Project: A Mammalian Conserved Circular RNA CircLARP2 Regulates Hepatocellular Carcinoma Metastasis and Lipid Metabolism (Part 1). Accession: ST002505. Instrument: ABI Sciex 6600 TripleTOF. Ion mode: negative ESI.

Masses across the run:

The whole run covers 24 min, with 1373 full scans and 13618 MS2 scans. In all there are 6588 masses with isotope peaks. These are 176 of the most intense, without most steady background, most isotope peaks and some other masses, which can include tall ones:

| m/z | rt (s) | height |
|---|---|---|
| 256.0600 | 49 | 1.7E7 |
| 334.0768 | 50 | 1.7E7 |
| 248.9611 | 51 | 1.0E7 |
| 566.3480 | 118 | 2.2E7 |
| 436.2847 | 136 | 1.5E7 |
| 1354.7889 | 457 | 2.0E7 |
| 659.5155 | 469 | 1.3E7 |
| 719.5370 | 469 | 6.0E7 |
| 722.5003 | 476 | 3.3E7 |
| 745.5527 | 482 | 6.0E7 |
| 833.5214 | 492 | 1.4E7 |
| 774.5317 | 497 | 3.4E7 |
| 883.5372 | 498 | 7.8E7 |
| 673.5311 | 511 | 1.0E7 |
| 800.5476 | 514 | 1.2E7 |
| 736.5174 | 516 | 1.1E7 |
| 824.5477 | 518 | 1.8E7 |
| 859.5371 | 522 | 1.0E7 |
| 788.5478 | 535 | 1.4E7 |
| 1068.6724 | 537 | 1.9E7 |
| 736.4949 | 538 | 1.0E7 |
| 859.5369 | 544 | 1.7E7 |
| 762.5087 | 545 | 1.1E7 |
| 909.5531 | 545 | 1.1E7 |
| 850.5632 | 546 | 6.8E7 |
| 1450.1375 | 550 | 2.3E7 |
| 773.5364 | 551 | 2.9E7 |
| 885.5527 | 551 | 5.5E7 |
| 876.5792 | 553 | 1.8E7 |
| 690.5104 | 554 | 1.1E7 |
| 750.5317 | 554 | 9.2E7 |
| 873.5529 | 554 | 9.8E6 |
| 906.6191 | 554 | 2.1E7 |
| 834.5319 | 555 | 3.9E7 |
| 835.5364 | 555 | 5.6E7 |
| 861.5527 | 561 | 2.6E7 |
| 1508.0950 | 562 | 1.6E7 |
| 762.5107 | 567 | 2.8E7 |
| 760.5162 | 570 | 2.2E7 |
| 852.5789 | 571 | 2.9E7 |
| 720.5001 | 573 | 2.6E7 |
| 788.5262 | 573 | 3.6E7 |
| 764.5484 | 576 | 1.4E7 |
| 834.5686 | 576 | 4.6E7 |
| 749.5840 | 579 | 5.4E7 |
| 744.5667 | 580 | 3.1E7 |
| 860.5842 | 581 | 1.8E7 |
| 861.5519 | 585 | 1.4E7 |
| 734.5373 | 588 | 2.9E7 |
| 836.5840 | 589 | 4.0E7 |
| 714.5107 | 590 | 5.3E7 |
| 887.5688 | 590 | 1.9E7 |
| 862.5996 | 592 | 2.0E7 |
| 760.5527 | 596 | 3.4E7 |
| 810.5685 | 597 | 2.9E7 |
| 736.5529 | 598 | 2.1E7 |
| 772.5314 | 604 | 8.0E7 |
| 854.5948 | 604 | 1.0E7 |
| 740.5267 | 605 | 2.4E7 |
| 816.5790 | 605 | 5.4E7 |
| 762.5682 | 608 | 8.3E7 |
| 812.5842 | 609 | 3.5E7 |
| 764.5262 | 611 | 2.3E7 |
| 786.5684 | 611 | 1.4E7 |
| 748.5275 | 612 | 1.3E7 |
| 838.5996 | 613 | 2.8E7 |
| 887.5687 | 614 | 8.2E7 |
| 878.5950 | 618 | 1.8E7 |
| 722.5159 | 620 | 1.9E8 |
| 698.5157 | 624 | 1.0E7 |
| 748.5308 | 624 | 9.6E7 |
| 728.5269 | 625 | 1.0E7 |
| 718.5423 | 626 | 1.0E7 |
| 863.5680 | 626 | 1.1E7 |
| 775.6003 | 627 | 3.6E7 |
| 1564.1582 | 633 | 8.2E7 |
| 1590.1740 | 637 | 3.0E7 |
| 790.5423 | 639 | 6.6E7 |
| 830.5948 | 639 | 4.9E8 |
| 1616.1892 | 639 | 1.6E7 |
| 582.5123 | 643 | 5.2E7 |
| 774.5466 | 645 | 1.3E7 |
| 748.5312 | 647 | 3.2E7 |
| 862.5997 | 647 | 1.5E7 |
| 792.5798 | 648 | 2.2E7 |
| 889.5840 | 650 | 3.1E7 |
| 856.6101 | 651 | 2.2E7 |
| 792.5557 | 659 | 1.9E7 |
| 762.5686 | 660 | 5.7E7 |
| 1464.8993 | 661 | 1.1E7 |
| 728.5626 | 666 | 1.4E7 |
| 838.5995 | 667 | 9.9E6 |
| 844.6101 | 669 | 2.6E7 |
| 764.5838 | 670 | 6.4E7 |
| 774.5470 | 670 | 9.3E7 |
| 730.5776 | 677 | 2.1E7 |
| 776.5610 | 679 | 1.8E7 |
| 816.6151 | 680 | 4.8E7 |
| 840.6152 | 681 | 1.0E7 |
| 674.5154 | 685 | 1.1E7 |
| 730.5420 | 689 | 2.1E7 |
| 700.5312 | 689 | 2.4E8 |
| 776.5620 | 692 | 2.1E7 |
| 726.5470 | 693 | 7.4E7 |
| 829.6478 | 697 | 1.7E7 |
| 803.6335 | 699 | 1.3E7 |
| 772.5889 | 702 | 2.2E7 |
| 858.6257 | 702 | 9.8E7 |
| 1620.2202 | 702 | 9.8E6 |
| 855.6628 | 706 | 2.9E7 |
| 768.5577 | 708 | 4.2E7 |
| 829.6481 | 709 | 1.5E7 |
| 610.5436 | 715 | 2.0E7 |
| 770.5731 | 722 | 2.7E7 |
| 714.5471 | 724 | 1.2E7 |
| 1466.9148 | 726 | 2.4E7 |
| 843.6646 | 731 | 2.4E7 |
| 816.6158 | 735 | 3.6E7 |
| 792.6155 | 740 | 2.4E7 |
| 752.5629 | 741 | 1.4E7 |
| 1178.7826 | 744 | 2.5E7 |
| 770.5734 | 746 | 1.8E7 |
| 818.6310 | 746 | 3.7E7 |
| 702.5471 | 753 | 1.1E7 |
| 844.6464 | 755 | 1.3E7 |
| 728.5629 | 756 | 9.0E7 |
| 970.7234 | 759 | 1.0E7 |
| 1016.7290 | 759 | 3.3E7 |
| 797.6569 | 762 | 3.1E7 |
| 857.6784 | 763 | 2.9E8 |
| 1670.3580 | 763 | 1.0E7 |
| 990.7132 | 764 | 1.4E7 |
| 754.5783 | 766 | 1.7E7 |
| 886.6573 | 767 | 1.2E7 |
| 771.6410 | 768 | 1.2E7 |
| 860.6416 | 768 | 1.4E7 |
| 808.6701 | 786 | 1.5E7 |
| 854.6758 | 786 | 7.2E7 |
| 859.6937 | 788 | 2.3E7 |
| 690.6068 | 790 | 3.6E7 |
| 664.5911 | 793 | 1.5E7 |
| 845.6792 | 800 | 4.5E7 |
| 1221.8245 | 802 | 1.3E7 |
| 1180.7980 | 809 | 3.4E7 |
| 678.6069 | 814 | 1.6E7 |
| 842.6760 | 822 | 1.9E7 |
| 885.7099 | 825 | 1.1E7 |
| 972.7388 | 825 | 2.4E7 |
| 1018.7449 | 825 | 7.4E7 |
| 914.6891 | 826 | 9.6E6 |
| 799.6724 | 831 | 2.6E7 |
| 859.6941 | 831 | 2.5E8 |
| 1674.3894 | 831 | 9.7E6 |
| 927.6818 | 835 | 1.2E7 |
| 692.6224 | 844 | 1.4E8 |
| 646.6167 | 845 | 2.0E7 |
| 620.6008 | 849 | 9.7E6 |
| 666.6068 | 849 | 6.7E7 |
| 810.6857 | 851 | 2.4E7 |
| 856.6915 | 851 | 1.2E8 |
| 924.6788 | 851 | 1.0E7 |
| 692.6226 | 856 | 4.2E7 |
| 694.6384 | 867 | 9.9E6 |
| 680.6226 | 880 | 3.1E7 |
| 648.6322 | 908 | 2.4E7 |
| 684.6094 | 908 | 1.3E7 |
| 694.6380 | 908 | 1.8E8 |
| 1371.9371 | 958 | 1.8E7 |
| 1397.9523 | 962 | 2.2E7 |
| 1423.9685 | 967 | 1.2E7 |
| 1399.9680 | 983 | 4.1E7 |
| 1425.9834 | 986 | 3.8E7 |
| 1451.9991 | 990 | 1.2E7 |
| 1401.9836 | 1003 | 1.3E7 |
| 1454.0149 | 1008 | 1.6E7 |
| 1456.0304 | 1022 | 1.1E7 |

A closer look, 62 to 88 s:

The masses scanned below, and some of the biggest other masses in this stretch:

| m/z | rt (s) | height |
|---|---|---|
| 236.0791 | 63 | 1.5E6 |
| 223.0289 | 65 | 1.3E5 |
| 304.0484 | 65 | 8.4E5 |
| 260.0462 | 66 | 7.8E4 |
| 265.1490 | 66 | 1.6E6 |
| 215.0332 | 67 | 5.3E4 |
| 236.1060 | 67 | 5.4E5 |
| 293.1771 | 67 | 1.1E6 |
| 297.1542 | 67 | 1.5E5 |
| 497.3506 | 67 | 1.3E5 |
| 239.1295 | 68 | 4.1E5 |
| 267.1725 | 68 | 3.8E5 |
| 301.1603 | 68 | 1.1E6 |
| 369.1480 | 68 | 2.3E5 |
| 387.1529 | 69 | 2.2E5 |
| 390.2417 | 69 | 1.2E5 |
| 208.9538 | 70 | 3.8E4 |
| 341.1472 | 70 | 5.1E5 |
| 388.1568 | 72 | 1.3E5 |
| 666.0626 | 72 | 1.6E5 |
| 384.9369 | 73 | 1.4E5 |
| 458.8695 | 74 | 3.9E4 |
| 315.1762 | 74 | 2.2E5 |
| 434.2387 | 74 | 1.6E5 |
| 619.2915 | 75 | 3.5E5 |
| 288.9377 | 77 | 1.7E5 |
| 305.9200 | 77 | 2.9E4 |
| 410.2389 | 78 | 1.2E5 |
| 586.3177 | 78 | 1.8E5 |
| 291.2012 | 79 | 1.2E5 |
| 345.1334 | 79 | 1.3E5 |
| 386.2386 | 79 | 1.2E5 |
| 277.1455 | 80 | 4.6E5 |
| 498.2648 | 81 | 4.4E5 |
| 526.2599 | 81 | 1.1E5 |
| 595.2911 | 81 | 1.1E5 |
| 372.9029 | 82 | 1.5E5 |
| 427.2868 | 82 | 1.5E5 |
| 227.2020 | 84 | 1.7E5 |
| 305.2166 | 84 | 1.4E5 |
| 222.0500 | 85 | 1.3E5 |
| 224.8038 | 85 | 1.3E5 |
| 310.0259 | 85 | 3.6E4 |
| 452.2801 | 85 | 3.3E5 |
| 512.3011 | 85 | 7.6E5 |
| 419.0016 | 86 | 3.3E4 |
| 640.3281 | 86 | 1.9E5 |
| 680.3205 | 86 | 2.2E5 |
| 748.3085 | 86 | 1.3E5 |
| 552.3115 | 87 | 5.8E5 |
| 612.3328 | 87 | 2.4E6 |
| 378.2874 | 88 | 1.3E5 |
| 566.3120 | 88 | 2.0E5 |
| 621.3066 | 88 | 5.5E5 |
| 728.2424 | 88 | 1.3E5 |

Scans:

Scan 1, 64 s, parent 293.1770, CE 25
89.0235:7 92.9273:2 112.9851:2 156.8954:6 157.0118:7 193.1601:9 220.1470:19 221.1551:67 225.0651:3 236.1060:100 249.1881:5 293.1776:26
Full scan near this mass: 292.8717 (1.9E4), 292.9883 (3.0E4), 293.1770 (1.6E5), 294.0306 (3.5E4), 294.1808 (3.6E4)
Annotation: Ion formula C17H25O4-; adduct and structure open.
Annotated peaks: 193.1601: C13H21O-; 220.1470: C14H20O2-•; 221.1551: C14H21O2-; 236.1060: C13H16O4-•; 293.1776: C17H25O4- precursor

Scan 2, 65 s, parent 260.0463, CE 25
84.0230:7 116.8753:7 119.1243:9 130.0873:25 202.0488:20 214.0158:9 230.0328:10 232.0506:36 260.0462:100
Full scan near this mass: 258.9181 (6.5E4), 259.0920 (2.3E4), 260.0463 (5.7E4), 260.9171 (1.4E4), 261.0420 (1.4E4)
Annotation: Precursor loses CO to 232.0506. No confident formula. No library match.

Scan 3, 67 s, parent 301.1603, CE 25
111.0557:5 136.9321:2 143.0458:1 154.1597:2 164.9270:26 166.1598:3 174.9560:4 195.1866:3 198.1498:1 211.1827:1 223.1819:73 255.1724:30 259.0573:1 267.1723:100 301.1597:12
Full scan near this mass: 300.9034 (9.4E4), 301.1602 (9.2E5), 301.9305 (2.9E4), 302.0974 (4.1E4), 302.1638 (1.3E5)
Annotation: C14H25N2O3S-; most likely C14H26N2O3S as [M-H]-. No structure assigned.
Ranked candidates for C14H26N2O3S [M-H]-: 2-[(2-octyl-1,3-thiazolidine-4-carbonyl)amino]acetic acid, CCCCCCCCC1NC(C(=O)NCC(=O)O)CS1, p=0.10; other, p=0.90
Annotated peaks: 111.0557: C5H7N2O-; 223.1819: C13H23N2O-; 255.1724: C13H23N2O3-; 267.1723: C14H23N2O3-; 301.1597: C14H25N2O3S- precursor

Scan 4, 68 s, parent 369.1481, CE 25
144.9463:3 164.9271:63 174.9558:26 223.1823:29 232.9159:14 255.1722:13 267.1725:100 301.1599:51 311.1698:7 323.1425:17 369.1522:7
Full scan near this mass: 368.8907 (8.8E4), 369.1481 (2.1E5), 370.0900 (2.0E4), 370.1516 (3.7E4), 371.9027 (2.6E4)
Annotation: Elutes with scan 3, and together they fit one molecule, C14H26N2O3S, as [M-H]- there and [M-H+HCOONa]- here. So this ion is probably C15H26N2NaO5S-.
Annotated peaks: 223.1823: C13H23N2O-; 255.1722: C13H23N2O3-; 267.1725: C14H23N2O3-; 301.1599: C14H25N2O3S-; 323.1425: C14H24N2NaO3S-

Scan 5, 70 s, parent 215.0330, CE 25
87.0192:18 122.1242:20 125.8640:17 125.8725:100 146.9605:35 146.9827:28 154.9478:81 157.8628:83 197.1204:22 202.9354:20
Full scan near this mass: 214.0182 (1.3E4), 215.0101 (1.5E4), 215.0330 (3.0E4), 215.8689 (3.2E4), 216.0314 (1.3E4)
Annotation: Likely inorganic or metal-containing ion.

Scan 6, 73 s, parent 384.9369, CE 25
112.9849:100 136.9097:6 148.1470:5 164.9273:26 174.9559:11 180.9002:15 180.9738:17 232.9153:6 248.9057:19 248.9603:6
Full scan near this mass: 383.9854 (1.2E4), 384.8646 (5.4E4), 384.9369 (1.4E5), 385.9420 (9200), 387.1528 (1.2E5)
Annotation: Likely inorganic or metal-containing ion.

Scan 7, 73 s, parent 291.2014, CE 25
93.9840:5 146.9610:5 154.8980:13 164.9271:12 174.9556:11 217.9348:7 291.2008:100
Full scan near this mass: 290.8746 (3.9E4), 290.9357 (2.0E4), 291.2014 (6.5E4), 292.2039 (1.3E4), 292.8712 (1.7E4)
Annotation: Likely inorganic or metal-containing ion.

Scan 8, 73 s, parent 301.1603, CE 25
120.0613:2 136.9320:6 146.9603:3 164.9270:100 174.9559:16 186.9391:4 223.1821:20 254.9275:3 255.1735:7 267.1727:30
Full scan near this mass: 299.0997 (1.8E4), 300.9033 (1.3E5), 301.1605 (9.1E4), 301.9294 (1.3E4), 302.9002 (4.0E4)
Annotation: C14H25N2O3S-; most likely C14H26N2O3S as [M-H]-. No structure assigned. Some main peaks are unassigned, so the spectrum may be mixed. The spectrum may be mixed.

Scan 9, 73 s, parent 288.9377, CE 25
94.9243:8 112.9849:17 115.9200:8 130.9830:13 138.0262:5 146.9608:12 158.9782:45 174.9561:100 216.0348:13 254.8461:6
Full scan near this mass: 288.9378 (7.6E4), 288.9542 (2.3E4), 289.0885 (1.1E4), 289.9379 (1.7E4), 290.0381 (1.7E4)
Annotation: Likely inorganic or metal-containing ion.

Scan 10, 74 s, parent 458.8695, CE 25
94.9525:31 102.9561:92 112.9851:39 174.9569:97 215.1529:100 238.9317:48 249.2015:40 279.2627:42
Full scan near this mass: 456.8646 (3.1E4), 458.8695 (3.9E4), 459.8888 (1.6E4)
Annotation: Likely inorganic or metal-containing ion.

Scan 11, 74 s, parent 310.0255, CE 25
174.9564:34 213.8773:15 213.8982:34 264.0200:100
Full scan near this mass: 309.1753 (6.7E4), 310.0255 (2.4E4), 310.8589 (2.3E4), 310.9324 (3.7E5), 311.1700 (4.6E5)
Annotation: Likely inorganic or metal-containing ion.

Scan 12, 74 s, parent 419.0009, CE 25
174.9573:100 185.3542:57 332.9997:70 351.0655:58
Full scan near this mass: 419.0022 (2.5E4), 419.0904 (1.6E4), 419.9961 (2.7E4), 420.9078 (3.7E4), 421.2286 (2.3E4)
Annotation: Likely inorganic or metal-containing ion. A better scan would help confirm this.

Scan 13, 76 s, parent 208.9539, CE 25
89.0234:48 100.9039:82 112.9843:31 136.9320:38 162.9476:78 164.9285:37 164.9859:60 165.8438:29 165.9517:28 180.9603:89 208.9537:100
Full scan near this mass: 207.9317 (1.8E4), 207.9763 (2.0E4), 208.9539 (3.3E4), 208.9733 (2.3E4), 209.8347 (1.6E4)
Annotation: Likely inorganic or metal-containing ion.

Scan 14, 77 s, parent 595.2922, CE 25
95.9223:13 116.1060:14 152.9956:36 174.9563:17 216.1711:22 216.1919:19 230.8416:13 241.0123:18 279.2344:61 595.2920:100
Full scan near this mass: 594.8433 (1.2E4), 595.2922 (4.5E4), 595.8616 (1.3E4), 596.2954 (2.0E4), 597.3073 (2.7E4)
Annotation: Fragments are those of a lysophosphatidylinositol. Mass fits LPI 18:2, C27H49O12P, as [M-H]-. Double-bond position and branching are not determined.
Annotated peaks: 152.9956: C3H6O5P-; 241.0123: C6H10O8P-; 279.2344: C18H31O2-; 595.2920: C27H48O12P- precursor

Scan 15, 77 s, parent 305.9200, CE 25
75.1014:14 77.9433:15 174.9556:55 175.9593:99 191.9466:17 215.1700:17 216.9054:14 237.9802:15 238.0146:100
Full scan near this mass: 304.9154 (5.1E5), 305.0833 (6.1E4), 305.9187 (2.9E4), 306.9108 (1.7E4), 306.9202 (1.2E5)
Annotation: Likely inorganic or metal-containing ion.

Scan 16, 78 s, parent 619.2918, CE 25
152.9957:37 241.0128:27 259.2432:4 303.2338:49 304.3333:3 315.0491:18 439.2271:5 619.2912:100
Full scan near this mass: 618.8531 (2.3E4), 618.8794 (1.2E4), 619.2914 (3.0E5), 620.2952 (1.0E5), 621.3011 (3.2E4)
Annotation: Fragments are those of a lysophosphatidylinositol. Mass fits LPI 20:4, C29H49O12P, as [M-H]-. The chain is known only by its carbons and double bonds.
Annotated peaks: 152.9957: C3H6O5P-; 241.0128: C6H10O8P-; 259.2432: C19H31-; 303.2338: C20H31O2-; 315.0491: C9H16O10P-; 439.2271: C23H36O6P-; 619.2912: C29H48O12P- precursor

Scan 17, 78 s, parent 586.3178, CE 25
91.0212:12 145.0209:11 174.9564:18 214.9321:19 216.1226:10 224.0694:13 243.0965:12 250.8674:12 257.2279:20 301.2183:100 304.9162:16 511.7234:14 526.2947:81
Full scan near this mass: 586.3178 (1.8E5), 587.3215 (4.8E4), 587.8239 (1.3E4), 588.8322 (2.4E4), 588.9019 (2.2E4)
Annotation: Level 3: LPC 20:5 | C28H48NO7P | [M+HCOO]-.
Annotated peaks: 224.0694: C7H15NO5P-; 257.2279: C19H29-; 301.2183: C20H29O2-; 526.2947: C27H45NO7P-

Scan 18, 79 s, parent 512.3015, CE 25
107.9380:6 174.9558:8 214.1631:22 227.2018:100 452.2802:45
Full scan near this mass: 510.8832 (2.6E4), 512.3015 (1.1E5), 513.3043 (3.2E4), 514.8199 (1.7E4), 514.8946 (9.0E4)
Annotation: lysophosphatidylcholine; LPC 14:0; C22H46NO7P; [M+HCOO]-.
Annotated peaks: 227.2018: C14H27O2-; 452.2802: C21H43NO7P-

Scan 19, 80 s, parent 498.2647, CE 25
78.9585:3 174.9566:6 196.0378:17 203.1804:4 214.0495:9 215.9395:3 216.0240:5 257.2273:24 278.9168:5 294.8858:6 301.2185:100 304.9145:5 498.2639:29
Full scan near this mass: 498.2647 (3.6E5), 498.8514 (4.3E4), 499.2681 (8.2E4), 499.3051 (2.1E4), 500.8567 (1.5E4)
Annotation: Level 3: LPE 20:5 | C25H42NO7P | [M-H]-.
Annotated peaks: 196.0378: C5H11NO5P-; 214.0495: C5H13NO6P-; 257.2273: C19H29-; 301.2185: C20H29O2-; 498.2639: C25H41NO7P- precursor

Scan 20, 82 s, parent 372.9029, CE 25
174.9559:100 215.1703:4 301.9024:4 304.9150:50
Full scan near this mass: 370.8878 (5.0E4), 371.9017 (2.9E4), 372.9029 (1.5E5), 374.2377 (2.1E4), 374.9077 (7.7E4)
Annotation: Likely inorganic or metal-containing ion. A better scan would help confirm this.

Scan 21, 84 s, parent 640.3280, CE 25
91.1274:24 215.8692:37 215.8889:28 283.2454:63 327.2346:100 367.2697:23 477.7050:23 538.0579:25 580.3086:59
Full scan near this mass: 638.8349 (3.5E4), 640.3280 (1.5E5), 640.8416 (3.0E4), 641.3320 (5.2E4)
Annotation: Formula candidates: C40H47FNO3S- 0.16. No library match.

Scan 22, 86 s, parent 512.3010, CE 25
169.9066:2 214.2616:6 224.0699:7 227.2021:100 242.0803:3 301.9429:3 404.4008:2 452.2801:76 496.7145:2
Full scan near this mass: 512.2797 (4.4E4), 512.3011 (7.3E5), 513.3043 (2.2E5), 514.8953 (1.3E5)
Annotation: LPC 14:0, C22H46NO7P, [M+HCOO]-; lysophosphatidylcholine by its class-specific fragments.
Annotated peaks: 224.0699: C7H15NO5P-; 227.2021: C14H27O2-; 452.2801: C21H43NO7P-

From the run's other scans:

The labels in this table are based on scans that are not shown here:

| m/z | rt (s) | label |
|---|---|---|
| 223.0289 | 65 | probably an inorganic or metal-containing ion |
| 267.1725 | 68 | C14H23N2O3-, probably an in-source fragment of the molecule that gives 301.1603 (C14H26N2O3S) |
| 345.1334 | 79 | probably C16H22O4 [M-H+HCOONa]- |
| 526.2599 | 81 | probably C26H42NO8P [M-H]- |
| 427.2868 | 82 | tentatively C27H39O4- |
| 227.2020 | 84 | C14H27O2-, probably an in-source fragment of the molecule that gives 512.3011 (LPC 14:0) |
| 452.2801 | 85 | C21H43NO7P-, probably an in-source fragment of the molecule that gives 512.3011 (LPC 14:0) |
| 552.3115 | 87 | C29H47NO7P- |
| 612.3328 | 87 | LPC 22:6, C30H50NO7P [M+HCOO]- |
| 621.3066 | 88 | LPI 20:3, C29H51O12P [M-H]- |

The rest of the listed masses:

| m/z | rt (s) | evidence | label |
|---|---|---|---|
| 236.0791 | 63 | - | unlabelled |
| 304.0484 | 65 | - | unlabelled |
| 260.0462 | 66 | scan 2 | unlabelled |
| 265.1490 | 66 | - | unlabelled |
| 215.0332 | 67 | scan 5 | probably an inorganic or metal-containing ion |
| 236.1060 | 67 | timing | probably an in-source fragment of the molecule that gives 293.1771 (C17H25O4-) |
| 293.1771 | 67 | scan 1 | C17H25O4- |
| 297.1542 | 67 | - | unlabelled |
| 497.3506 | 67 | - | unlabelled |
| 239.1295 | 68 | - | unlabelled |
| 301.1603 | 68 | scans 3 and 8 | probably C14H26N2O3S [M-H]- |
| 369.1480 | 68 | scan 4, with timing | probably [M-H+HCOONa]- of the molecule that gives 301.1603 (C14H26N2O3S) |
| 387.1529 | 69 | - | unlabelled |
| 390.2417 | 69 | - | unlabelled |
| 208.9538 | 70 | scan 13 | probably an inorganic or metal-containing ion |
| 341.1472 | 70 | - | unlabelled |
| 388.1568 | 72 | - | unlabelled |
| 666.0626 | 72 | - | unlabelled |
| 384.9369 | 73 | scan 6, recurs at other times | probably an inorganic or metal-containing ion (perhaps background, or a peak's tail) |
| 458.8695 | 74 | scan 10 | probably an inorganic or metal-containing ion |
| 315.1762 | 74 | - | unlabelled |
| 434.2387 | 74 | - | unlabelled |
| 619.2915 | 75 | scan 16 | LPI 20:4, C29H49O12P [M-H]- |
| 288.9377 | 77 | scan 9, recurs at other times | probably an inorganic or metal-containing ion (perhaps background, or a peak's tail) |
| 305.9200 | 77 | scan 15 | probably an inorganic or metal-containing ion |
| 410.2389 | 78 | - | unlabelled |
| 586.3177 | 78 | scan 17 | LPC 20:5, C28H48NO7P [M+HCOO]- |
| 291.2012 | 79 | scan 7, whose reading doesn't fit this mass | unlabelled |
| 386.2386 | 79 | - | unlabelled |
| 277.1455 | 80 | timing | probably [M-H]- of the molecule that gives 345.1334 (C16H22O4) |
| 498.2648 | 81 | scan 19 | LPE 20:5, C25H42NO7P [M-H]- |
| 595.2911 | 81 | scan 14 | LPI 18:2, C27H49O12P [M-H]- |
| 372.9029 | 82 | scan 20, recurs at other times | probably an inorganic or metal-containing ion (perhaps background, or a peak's tail) |
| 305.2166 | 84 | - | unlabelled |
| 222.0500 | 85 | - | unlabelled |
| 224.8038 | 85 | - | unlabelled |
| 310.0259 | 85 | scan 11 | probably an inorganic or metal-containing ion |
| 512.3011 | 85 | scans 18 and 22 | LPC 14:0, C22H46NO7P [M+HCOO]- |
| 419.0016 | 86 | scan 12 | probably an inorganic or metal-containing ion |
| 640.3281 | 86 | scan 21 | unlabelled |
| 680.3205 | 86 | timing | probably [M+HCOO+HCOONa]- of the molecule that gives 612.3328 (LPC 22:6) |
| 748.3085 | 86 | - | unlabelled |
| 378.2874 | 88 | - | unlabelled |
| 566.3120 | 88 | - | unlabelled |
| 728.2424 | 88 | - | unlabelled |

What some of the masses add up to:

- At 68 s, 3 masses probably come from one molecule, C14H26N2O3S: 301.1603 [M-H]-, 369.1480 [M-H+HCOONa]- and 267.1725 fragment.
- At 79 s, 2 masses probably come from one molecule, C16H22O4: 345.1334 [M-H+HCOONa]- and 277.1455 [M-H]-.
- At 85 s, 3 masses probably come from one molecule, LPC 14:0 (C22H46NO7P): 512.3011 [M+HCOO]-, 227.2020 fragment and 452.2801 fragment.
- At 87 s, 2 masses probably come from one molecule, LPC 22:6 (C30H50NO7P): 612.3328 [M+HCOO]- and 680.3205 [M+HCOO+HCOONa]-.